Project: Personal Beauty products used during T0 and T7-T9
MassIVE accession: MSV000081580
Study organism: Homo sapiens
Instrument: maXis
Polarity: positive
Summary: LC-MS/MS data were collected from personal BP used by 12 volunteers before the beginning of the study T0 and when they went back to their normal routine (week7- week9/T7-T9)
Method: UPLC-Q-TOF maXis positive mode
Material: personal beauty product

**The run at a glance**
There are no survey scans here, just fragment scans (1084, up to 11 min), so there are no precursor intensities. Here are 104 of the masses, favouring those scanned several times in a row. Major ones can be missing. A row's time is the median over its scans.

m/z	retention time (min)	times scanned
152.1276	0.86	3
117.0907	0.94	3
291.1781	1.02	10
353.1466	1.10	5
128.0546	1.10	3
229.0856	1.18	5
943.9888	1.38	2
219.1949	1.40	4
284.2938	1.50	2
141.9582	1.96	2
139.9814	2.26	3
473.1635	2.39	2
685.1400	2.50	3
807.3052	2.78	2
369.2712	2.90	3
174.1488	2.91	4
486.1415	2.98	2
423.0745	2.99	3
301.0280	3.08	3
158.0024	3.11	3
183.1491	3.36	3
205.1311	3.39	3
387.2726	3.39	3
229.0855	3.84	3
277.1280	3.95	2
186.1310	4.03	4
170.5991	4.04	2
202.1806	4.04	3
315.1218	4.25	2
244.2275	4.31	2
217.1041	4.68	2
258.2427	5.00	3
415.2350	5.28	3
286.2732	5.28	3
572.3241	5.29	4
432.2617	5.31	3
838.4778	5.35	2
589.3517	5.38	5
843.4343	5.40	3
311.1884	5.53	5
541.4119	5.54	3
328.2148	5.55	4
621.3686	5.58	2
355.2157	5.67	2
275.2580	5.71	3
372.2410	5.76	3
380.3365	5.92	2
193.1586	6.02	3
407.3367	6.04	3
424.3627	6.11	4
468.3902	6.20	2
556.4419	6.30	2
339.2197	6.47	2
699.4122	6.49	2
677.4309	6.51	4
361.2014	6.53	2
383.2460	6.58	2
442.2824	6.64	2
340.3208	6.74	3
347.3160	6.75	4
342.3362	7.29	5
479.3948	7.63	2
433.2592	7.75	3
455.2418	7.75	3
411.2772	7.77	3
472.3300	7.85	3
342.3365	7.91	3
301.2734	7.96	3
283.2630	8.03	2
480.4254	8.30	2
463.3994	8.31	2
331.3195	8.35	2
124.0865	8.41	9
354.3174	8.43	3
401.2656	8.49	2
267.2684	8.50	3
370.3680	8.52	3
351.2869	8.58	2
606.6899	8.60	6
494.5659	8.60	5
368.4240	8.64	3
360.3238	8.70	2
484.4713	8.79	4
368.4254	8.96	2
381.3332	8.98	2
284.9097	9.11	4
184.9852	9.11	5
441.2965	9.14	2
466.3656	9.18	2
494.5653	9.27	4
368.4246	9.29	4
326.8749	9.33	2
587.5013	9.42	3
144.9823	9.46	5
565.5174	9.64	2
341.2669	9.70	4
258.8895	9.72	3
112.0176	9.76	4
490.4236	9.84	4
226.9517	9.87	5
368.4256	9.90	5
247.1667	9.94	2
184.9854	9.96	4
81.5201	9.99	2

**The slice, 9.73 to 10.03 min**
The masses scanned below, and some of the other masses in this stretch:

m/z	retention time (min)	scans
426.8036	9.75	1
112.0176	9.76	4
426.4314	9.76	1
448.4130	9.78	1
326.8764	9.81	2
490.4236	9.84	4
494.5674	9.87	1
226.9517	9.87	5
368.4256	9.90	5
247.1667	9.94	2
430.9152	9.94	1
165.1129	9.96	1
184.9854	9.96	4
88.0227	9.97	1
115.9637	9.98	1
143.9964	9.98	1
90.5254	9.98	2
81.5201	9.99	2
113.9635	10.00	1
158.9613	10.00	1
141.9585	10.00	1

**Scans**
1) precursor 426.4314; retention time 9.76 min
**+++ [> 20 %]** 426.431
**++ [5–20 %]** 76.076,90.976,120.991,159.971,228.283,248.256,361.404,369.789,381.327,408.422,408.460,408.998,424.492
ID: Ion formula probably C27H56NO2+.

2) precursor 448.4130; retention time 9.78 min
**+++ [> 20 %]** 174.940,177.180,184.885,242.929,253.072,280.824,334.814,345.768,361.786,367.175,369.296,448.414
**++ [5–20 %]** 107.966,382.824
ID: Ion formula probably C27H55NNaO2+. Another ion of the same compound would help confirm this. Some main peaks are unassigned, so the spectrum may be mixed.

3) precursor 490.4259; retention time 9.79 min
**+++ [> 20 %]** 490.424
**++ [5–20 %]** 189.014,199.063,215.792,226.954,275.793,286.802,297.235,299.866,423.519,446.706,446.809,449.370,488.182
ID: Ion formula probably C29H57NNaO3+. Another ion of the same compound would help confirm this.

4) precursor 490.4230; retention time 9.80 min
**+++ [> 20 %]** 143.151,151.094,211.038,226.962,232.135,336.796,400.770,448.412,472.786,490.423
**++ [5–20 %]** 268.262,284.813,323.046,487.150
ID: Ion formula probably C29H57NNaO3+. Another ion of the same compound would help confirm this. Some main peaks are unassigned, so the spectrum may be mixed.

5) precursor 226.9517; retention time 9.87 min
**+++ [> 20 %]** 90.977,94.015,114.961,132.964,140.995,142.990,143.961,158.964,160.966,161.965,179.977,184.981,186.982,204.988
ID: Likely salt cluster ion. Confidence 0.80.

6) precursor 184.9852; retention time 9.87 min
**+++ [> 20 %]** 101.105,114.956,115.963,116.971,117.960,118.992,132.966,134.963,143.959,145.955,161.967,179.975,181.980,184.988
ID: Likely inorganic or metal-containing ion. A better scan would help confirm this. Confidence 0.77.

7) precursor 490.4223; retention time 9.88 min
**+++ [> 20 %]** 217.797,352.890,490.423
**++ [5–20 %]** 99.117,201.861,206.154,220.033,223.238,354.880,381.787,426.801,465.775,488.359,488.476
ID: Ion formula probably C29H57NNaO3+. Another ion of the same compound would help confirm this. Some main peaks are unassigned, so the spectrum may be mixed.

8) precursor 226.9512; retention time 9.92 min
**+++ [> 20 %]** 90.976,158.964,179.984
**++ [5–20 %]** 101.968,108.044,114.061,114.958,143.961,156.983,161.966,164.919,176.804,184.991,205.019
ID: Likely salt cluster ion. A better scan would help confirm this. Confidence 0.78.

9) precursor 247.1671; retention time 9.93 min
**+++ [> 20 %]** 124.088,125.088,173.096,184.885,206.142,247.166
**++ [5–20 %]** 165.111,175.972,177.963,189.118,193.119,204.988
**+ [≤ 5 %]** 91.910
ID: Ion formula probably C12H19N6+. A better scan would help confirm this.

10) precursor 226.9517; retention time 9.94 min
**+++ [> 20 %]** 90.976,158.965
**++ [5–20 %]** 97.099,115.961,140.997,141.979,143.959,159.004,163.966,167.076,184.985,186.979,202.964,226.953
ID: Likely salt cluster ion. A better scan would help confirm this. Confidence 0.78.

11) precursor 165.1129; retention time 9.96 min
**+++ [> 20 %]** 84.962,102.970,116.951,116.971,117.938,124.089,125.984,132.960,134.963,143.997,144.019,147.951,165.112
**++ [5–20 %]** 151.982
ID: Ion formula probably C8H13N4+. A better scan would help confirm this. Some main peaks are unassigned, so the spectrum may be mixed.

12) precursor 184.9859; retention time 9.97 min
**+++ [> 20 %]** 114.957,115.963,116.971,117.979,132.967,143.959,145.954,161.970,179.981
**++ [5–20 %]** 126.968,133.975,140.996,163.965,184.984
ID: Likely inorganic or metal-containing ion. Confidence 0.80.

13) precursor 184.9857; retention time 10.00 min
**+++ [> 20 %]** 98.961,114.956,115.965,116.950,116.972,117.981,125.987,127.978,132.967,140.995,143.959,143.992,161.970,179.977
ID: Likely inorganic or metal-containing ion. Confidence 0.80.

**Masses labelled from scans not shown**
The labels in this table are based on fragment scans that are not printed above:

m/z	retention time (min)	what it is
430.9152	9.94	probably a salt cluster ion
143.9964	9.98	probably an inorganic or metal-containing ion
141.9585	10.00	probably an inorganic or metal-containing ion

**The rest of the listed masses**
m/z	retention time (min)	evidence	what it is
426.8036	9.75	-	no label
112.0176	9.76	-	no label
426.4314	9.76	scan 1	tentatively C27H56NO2+
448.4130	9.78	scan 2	tentatively C27H55NNaO2+ (the spectrum may be mixed)
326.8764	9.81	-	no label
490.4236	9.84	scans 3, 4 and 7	tentatively C29H57NNaO3+
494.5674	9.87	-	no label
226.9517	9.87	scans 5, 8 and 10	probably a salt cluster ion
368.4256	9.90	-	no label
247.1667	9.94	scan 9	tentatively C12H19N6+
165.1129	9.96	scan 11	tentatively C8H13N4+ (the spectrum may be mixed)
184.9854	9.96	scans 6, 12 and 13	probably an inorganic or metal-containing ion
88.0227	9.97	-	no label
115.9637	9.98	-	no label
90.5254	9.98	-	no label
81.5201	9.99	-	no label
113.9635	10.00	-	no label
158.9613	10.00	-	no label